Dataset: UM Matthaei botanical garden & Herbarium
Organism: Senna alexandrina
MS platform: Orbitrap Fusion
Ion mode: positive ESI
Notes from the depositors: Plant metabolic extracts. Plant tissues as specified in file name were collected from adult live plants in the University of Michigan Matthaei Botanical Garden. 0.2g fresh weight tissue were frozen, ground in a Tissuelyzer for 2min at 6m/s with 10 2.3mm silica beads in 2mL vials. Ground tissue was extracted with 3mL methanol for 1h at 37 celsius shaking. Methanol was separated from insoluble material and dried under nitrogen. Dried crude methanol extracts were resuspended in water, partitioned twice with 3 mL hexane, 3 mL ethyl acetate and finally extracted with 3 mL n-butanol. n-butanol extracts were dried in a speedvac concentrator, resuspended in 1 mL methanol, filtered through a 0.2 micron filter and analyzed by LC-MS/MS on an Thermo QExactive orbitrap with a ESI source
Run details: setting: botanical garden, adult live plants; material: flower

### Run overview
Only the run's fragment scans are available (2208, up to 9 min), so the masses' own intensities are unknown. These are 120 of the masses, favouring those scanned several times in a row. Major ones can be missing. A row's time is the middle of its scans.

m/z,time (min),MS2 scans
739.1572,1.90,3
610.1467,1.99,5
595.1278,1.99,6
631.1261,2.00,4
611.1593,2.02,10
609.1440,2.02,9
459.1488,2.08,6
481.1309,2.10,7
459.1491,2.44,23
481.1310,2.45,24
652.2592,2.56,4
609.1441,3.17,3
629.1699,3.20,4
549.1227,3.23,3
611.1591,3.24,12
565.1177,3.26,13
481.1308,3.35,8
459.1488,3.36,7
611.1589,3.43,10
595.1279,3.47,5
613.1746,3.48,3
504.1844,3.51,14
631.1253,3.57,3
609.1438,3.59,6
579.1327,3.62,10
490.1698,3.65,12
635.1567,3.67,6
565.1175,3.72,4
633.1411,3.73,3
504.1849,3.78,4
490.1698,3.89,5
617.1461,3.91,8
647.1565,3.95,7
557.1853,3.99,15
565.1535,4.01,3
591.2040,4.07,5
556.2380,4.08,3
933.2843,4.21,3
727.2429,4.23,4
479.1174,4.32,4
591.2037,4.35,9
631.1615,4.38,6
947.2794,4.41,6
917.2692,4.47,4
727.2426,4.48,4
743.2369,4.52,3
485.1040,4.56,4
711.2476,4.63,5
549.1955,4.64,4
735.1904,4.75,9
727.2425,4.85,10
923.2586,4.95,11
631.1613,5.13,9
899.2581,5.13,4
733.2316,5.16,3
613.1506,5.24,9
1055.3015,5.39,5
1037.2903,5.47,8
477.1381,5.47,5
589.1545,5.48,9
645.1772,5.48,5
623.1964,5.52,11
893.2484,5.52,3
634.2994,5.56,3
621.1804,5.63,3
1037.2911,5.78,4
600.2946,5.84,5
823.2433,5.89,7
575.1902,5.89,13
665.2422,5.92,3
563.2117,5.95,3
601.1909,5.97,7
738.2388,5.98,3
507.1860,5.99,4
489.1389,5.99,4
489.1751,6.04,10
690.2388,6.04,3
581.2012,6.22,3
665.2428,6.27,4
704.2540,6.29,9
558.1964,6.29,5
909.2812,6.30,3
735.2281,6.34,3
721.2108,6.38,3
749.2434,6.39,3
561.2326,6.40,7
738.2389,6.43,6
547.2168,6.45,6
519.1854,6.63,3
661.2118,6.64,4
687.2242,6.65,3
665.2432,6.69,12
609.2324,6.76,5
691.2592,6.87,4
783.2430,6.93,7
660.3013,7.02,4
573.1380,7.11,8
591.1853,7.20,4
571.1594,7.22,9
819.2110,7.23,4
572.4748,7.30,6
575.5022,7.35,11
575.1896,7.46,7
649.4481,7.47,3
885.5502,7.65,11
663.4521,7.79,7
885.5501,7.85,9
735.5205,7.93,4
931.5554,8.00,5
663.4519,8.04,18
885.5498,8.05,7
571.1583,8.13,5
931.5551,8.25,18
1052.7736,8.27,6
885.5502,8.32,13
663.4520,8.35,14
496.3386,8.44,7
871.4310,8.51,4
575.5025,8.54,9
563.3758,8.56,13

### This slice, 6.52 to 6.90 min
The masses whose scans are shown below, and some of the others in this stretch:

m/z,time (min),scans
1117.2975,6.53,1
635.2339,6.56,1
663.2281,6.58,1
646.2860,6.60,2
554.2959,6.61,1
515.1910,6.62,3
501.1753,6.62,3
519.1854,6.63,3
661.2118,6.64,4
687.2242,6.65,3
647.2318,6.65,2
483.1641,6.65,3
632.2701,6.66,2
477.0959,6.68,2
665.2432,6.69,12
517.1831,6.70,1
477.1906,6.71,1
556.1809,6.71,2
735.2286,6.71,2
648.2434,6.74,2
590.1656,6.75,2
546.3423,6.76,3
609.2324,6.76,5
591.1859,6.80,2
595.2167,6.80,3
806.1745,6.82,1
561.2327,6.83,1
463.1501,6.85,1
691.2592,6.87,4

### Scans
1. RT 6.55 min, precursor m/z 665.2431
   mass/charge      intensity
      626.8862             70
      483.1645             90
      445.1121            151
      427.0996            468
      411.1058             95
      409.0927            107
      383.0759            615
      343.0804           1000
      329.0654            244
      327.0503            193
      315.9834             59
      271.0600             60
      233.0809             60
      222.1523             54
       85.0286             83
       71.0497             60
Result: Ion C32H41O15+, likely [M+H]+ of C32H40O15; structure open. Confidence 0.80.
Peak assignments:
  m/z 71.0497 C4H7O+
  m/z 85.0286 C4H5O2+
  m/z 233.0809 C13H13O4+
  m/z 271.0600 C15H11O5+
  m/z 327.0503 C17H11O7+
  m/z 329.0654 C17H13O7+
  m/z 343.0804 C18H15O7+
  m/z 383.0759 C20H15O8+
  m/z 411.1058 C22H19O8+
  m/z 445.1121 C22H21O10+
  m/z 483.1645 C26H27O9+

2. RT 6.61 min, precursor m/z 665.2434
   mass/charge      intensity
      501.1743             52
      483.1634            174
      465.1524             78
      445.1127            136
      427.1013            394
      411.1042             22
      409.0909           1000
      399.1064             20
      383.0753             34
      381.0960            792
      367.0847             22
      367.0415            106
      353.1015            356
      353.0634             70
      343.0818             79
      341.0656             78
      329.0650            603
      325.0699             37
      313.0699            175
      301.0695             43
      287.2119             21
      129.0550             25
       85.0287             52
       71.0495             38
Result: Ion C32H41O15+, likely [M+H]+ of C32H40O15; structure open. Confidence 0.74.
Peak assignments:
  m/z 85.0287 C4H5O2+
  m/z 301.0695 C16H13O6+
  m/z 313.0699 C17H13O6+
  m/z 329.0650 C17H13O7+
  m/z 341.0656 C18H13O7+
  m/z 343.0818 C18H15O7+
  m/z 353.1015 C20H17O6+
  m/z 381.0960 C21H17O7+
  m/z 427.1013 C22H19O9+
  m/z 445.1127 C22H21O10+
  m/z 483.1634 C26H27O9+
  m/z 501.1743 C26H29O10+

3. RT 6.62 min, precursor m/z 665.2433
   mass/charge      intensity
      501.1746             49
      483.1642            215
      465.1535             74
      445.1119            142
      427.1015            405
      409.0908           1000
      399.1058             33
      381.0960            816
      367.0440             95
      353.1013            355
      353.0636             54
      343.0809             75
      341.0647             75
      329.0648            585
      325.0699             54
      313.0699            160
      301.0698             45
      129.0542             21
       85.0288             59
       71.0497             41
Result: Ion C32H41O15+, likely [M+H]+ of C32H40O15; structure open. Confidence 0.74.
Peak assignments:
  m/z 71.0497 C4H7O+
  m/z 85.0288 C4H5O2+
  m/z 301.0698 C16H13O6+
  m/z 313.0699 C17H13O6+
  m/z 325.0699 C18H13O6+
  m/z 329.0648 C17H13O7+
  m/z 341.0647 C18H13O7+
  m/z 343.0809 C18H15O7+
  m/z 353.1013 C20H17O6+
  m/z 381.0960 C21H17O7+
  m/z 427.1015 C22H19O9+
  m/z 445.1119 C22H21O10+
  m/z 483.1642 C26H27O9+
  m/z 501.1746 C26H29O10+

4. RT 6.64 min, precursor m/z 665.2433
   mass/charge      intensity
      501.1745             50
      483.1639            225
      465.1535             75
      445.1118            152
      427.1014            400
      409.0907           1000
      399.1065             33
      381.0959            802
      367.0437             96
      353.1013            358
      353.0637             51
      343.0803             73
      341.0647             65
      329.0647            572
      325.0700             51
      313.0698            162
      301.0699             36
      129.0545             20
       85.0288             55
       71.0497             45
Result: Ion C32H41O15+, likely [M+H]+ of C32H40O15; structure open. Confidence 0.74.
Peak assignments:
  m/z 71.0497 C4H7O+
  m/z 85.0288 C4H5O2+
  m/z 313.0698 C17H13O6+
  m/z 325.0700 C18H13O6+
  m/z 329.0647 C17H13O7+
  m/z 341.0647 C18H13O7+
  m/z 343.0803 C18H15O7+
  m/z 353.1013 C20H17O6+
  m/z 381.0959 C21H17O7+
  m/z 427.1014 C22H19O9+
  m/z 445.1118 C22H21O10+
  m/z 483.1639 C26H27O9+
  m/z 501.1745 C26H29O10+

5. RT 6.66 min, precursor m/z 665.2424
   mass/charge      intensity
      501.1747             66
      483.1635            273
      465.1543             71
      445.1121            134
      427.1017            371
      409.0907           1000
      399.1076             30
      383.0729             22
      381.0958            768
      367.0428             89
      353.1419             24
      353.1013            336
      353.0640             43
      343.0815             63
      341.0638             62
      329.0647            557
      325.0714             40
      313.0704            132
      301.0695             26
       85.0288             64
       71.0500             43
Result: Ion C32H41O15+, likely [M+H]+ of C32H40O15; structure open. Confidence 0.74.
Peak assignments:
  m/z 71.0500 C4H7O+
  m/z 85.0288 C4H5O2+
  m/z 313.0704 C17H13O6+
  m/z 329.0647 C17H13O7+
  m/z 343.0815 C18H15O7+
  m/z 353.1013 C20H17O6+
  m/z 381.0958 C21H17O7+
  m/z 427.1017 C22H19O9+
  m/z 445.1121 C22H21O10+
  m/z 483.1635 C26H27O9+
  m/z 501.1747 C26H29O10+

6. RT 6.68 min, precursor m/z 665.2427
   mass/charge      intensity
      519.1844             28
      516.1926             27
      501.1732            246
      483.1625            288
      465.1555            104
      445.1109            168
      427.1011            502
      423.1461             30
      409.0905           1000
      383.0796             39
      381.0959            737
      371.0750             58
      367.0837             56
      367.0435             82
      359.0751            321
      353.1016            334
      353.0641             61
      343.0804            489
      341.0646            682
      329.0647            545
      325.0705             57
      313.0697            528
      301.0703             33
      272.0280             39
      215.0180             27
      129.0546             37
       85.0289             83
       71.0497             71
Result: Ion C32H41O15+, likely [M+H]+ of C32H40O15; structure open. Confidence 0.73.
Peak assignments:
  m/z 71.0497 C4H7O+
  m/z 85.0289 C4H5O2+
  m/z 313.0697 C17H13O6+
  m/z 325.0705 C18H13O6+
  m/z 329.0647 C17H13O7+
  m/z 341.0646 C18H13O7+
  m/z 343.0804 C18H15O7+
  m/z 353.0641 C19H13O7+
  m/z 353.1016 C20H17O6+
  m/z 359.0751 C18H15O8+
  m/z 371.0750 C19H15O8+
  m/z 381.0959 C21H17O7+
  m/z 427.1011 C22H19O9+

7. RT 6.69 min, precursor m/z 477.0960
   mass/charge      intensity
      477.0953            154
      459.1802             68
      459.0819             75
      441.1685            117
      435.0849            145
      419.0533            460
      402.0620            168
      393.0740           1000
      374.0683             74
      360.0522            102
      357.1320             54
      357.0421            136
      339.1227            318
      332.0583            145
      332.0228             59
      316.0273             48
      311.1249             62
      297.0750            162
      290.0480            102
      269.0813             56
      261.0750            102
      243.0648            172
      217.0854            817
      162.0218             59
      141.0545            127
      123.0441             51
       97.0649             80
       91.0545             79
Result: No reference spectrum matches. Formula candidates: C21H21N2O9S+, score 0.43. Mass differences fit C2H2O to 435.0849. Low-mass fragments fit 97.0649 C6H9O+, 91.0545 C7H7+.

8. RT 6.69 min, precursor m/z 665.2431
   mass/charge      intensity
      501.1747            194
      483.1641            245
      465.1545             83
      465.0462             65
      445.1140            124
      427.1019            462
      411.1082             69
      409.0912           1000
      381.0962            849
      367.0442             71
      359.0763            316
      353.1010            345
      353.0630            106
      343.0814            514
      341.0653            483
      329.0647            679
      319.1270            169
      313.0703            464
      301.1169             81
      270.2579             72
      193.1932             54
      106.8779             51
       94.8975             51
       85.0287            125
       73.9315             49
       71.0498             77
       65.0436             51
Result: Ion C32H41O15+, likely [M+H]+ of C32H40O15; structure open. Confidence 0.72.
Peak assignments:
  m/z 71.0498 C4H7O+
  m/z 85.0287 C4H5O2+
  m/z 313.0703 C17H13O6+
  m/z 329.0647 C17H13O7+
  m/z 341.0653 C18H13O7+
  m/z 343.0814 C18H15O7+
  m/z 353.1010 C20H17O6+
  m/z 359.0763 C18H15O8+
  m/z 381.0962 C21H17O7+
  m/z 411.1082 C22H19O8+
  m/z 427.1019 C22H19O9+
  m/z 445.1140 C22H21O10+
  m/z 483.1641 C26H27O9+
  m/z 501.1747 C26H29O10+

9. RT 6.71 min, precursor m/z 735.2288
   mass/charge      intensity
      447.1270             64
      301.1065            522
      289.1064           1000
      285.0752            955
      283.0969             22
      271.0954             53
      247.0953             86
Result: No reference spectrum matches. Formula candidates: C38H39O15+, score 0.67. The first would be C38H38O15 as [M+H]+. If C38H39O15+: assigned product ions: 447.1270 C22H23O10+, 301.1065 C17H17O5+, 289.1064 C16H17O5+, 285.0752 C16H13O5+, 271.0954 C16H15O4+.

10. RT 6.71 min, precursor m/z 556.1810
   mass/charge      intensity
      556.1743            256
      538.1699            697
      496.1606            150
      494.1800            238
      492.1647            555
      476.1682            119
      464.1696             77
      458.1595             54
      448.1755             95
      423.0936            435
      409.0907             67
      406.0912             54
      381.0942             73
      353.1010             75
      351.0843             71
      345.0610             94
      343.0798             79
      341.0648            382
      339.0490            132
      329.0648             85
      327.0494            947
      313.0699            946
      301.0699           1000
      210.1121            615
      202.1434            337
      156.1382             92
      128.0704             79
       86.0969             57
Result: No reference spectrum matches. Formula candidates: C28H30NO11+, score 0.86. If C28H30NO11+: assigned product ions: 538.1699 C28H28NO10+, 496.1606 C26H26NO9+, 494.1800 C27H28NO8+, 492.1647 C27H26NO8+, 464.1696 C26H26NO7+, 458.1595 C27H24NO6+, 448.1755 C26H26NO6+, 423.0936 C19H19O11+, 409.0907 C22H17O8+, 406.0912 C22H16NO7+, 353.1010 C20H17O6+, 345.0610 C17H13O8+, 343.0798 C18H15O7+, 341.0648 C18H13O7+, 339.0490 C18H11O7+, 329.0648 C17H13O7+, 327.0494 C17H11O7+, 313.0699 C17H13O6+, 301.0699 C16H13O6+, 210.1121 C11H16NO3+, 202.1434 C10H20NO3+, 156.1382 C9H18NO+, 128.0704 C6H10NO2+, 86.0969 C5H12N+. Mass differences fit H2O to 538.1699, C2H4O2 to 496.1606, CH2O2 + H2O to 492.1647.

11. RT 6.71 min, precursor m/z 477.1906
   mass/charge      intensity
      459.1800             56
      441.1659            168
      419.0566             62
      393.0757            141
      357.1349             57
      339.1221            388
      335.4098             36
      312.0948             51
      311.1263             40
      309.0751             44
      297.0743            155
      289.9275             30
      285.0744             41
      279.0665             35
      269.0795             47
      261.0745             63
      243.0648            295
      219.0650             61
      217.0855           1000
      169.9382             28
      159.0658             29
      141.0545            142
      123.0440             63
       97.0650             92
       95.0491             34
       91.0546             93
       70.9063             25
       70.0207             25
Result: Ion formula probably C28H29O7+. Confidence 0.58.
Candidates for C28H28O7 [M+H]+, with the chance of each:
  0.07 COc1ccc(C2=C(C(=O)O)C(c3ccc(OC)c(OC)c3)Oc3ccc(OC(C)C)cc32)cc1
  0.06 COc1ccc(C2=C(C(=O)O)C(c3ccc(OC)cc3OC)Oc3ccc(OC(C)C)cc32)cc1
  0.87 not listed
Peak assignments:
  m/z 91.0546 C7H7+
  m/z 97.0650 C6H9O+
  m/z 123.0440 C7H7O2+
  m/z 141.0545 C7H9O3+
  m/z 217.0855 C13H13O3+
  m/z 219.0650 C12H11O4+
  m/z 243.0648 C14H11O4+
  m/z 309.0751 C18H13O5+
  m/z 339.1221 C20H19O5+
  m/z 357.1349 C20H21O6+
  m/z 459.1800 C28H27O6+

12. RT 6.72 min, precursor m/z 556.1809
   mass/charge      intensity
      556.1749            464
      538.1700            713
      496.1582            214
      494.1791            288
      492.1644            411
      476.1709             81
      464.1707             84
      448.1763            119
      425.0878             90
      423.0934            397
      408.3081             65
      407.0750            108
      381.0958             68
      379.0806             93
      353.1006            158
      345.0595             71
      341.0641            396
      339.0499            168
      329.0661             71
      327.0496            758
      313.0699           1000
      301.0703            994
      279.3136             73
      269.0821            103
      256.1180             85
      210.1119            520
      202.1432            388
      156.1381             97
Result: Ion formula probably C28H30NO11+. Another ion of the same compound would help confirm this. Confidence 0.51.
Peak assignments:
  m/z 156.1381 C9H18NO+
  m/z 202.1432 C10H20NO3+
  m/z 210.1119 C11H16NO3+
  m/z 256.1180 C12H18NO5+
  m/z 269.0821 C16H13O4+
  m/z 301.0703 C16H13O6+
  m/z 313.0699 C17H13O6+
  m/z 327.0496 C17H11O7+
  m/z 329.0661 C17H13O7+
  m/z 339.0499 C18H11O7+
  m/z 345.0595 C17H13O8+
  m/z 353.1006 C20H17O6+
  m/z 379.0806 C21H15O7+
  m/z 381.0958 C21H17O7+
  m/z 407.0750 C22H15O8+
  m/z 423.0934 C19H19O11+
  m/z 425.0878 C22H17O9+
  m/z 448.1763 C26H26NO6+
  m/z 464.1707 C26H26NO7+
  m/z 476.1709 C27H26NO7+
  m/z 492.1644 C27H26NO8+
  m/z 496.1582 C26H26NO9+
  m/z 538.1700 C28H28NO10+

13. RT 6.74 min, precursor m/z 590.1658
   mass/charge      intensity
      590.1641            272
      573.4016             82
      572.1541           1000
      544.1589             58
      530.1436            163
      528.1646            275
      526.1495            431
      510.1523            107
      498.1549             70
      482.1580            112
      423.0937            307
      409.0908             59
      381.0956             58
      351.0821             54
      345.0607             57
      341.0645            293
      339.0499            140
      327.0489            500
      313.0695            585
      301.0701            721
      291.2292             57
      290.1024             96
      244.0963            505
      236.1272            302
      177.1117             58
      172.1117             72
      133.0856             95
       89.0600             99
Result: Ion formula probably C31H28NO11+. Confidence 0.51.
Peak assignments:
  m/z 89.0600 C4H9O2+
  m/z 133.0856 C6H13O3+
  m/z 172.1117 C12H14N+
  m/z 236.1272 C13H18NO3+
  m/z 244.0963 C14H14NO3+
  m/z 290.1024 C15H16NO5+
  m/z 301.0701 C16H13O6+
  m/z 313.0695 C17H13O6+
  m/z 327.0489 C17H11O7+
  m/z 339.0499 C18H11O7+
  m/z 341.0645 C18H13O7+
  m/z 345.0607 C17H13O8+
  m/z 381.0956 C21H17O7+
  m/z 409.0908 C22H17O8+
  m/z 423.0937 C19H19O11+
  m/z 498.1549 C29H24NO7+
  m/z 510.1523 C27H26O10+•
  m/z 526.1495 C30H24NO8+
  m/z 528.1646 C30H26NO8+
  m/z 530.1436 C29H24NO9+
  m/z 544.1589 C30H26NO9+
  m/z 572.1541 C31H26NO10+
  m/z 590.1641 C31H28NO11+ precursor

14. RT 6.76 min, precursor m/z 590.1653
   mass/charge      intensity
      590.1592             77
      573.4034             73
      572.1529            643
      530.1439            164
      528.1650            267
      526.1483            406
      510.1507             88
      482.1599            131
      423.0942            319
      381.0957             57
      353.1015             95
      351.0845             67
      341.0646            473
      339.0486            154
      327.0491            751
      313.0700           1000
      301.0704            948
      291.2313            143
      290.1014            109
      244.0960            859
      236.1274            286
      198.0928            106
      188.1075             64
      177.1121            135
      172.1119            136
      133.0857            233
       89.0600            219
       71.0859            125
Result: Ion formula probably C31H28NO11+. Confidence 0.51.
Peak assignments:
  m/z 71.0859 C5H11+
  m/z 89.0600 C4H9O2+
  m/z 133.0857 C6H13O3+
  m/z 172.1119 C12H14N+
  m/z 188.1075 C12H14NO+
  m/z 236.1274 C13H18NO3+
  m/z 244.0960 C14H14NO3+
  m/z 290.1014 C15H16NO5+
  m/z 301.0704 C16H13O6+
  m/z 313.0700 C17H13O6+
  m/z 327.0491 C17H11O7+
  m/z 339.0486 C18H11O7+
  m/z 341.0646 C18H13O7+
  m/z 353.1015 C20H17O6+
  m/z 381.0957 C21H17O7+
  m/z 423.0942 C19H19O11+
  m/z 482.1599 C29H24NO6+
  m/z 526.1483 C30H24NO8+
  m/z 528.1650 C30H26NO8+
  m/z 530.1439 C29H24NO9+
  m/z 572.1529 C31H26NO10+

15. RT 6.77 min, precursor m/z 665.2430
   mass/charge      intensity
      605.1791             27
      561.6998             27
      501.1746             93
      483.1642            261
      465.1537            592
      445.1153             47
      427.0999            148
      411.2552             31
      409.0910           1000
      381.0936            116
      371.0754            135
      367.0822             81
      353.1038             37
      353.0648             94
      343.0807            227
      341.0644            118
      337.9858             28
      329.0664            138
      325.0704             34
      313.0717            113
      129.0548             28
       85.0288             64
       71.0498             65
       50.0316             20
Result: Ion C32H41O15+, likely [M+H]+ of C32H40O15; structure open. Some main peaks are unassigned, so the spectrum may be mixed.

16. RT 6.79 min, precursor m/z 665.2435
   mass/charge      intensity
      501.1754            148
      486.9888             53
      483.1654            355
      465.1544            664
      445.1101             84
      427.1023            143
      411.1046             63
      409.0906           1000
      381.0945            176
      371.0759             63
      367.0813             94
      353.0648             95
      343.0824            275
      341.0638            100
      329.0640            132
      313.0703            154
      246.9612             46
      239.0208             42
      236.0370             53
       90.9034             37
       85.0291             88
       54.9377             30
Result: Ion formula probably C32H41O15+. Another ion of the same compound would help confirm this. Some main peaks are unassigned, so the spectrum may be mixed.

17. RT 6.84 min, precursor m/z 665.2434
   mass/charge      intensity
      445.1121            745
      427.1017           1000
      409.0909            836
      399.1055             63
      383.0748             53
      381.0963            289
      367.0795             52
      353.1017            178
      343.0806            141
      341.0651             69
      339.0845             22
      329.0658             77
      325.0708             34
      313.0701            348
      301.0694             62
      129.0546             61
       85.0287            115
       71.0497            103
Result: Ion C32H41O15+, likely [M+H]+ of C32H40O15; structure open. Confidence 0.72.
Peak assignments:
  m/z 71.0497 C4H7O+
  m/z 85.0287 C4H5O2+
  m/z 129.0546 C6H9O3+
  m/z 301.0694 C16H13O6+
  m/z 313.0701 C17H13O6+
  m/z 329.0658 C17H13O7+
  m/z 341.0651 C18H13O7+
  m/z 343.0806 C18H15O7+
  m/z 353.1017 C20H17O6+
  m/z 381.0963 C21H17O7+
  m/z 383.0748 C20H15O8+
  m/z 427.1017 C22H19O9+
  m/z 445.1121 C22H21O10+

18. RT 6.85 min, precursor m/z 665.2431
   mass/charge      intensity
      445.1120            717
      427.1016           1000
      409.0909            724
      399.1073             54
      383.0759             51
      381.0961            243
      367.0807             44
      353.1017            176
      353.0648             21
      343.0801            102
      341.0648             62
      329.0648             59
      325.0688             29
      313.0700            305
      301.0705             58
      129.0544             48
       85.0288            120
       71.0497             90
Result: Ion C32H41O15+, likely [M+H]+ of C32H40O15; structure open. Confidence 0.79.
Peak assignments:
  m/z 71.0497 C4H7O+
  m/z 85.0288 C4H5O2+
  m/z 129.0544 C6H9O3+
  m/z 301.0705 C16H13O6+
  m/z 313.0700 C17H13O6+
  m/z 329.0648 C17H13O7+
  m/z 341.0648 C18H13O7+
  m/z 343.0801 C18H15O7+
  m/z 353.1017 C20H17O6+
  m/z 367.0807 C20H15O7+
  m/z 381.0961 C21H17O7+
  m/z 383.0759 C20H15O8+
  m/z 399.1073 C21H19O8+
  m/z 427.1016 C22H19O9+
  m/z 445.1120 C22H21O10+

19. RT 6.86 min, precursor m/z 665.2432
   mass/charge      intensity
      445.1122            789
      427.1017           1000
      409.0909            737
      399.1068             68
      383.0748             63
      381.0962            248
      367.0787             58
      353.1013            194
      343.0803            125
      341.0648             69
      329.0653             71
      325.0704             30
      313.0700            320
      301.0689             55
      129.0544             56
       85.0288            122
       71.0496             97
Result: Ion C32H41O15+, likely [M+H]+ of C32H40O15; structure open. Confidence 0.79.
Peak assignments:
  m/z 71.0496 C4H7O+
  m/z 85.0288 C4H5O2+
  m/z 129.0544 C6H9O3+
  m/z 313.0700 C17H13O6+
  m/z 329.0653 C17H13O7+
  m/z 341.0648 C18H13O7+
  m/z 343.0803 C18H15O7+
  m/z 353.1013 C20H17O6+
  m/z 381.0962 C21H17O7+
  m/z 383.0748 C20H15O8+
  m/z 399.1068 C21H19O8+
  m/z 427.1017 C22H19O9+
  m/z 445.1122 C22H21O10+

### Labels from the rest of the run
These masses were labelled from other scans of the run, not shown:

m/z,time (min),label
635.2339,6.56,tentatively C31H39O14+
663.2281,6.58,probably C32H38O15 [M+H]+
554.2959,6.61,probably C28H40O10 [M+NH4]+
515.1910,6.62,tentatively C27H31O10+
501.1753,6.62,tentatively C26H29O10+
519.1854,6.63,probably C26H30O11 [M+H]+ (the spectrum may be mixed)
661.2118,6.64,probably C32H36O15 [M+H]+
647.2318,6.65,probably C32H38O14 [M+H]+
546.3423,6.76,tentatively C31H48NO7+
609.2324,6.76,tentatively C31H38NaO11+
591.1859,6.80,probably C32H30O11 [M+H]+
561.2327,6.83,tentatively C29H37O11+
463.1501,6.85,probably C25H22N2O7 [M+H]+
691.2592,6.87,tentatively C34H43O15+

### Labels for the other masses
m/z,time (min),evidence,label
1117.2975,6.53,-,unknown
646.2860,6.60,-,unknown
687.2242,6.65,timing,probably [M+Na]+ of the molecule that gives 665.2432 (C32H40O15)
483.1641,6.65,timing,probably [M+H-2H2O]+ of the molecule that gives 519.1854 (C26H30O11)
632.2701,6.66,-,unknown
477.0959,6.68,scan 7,unknown
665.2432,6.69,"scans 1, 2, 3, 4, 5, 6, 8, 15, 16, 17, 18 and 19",probably C32H40O15 [M+H]+
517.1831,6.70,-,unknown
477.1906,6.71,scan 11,tentatively C28H29O7+
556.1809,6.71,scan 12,tentatively C28H30NO11+
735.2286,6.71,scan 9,unknown
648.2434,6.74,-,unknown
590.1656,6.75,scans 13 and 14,tentatively C31H28NO11+
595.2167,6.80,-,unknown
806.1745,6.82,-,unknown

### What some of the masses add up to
- At 6.63 min, 2 masses probably come from one molecule, C26H30O11: 519.1854 [M+H]+ and 483.1641 [M+H-2H2O]+.
- At 6.69 min, 2 masses probably come from one molecule, C32H40O15: 665.2432 [M+H]+ and 687.2242 [M+Na]+.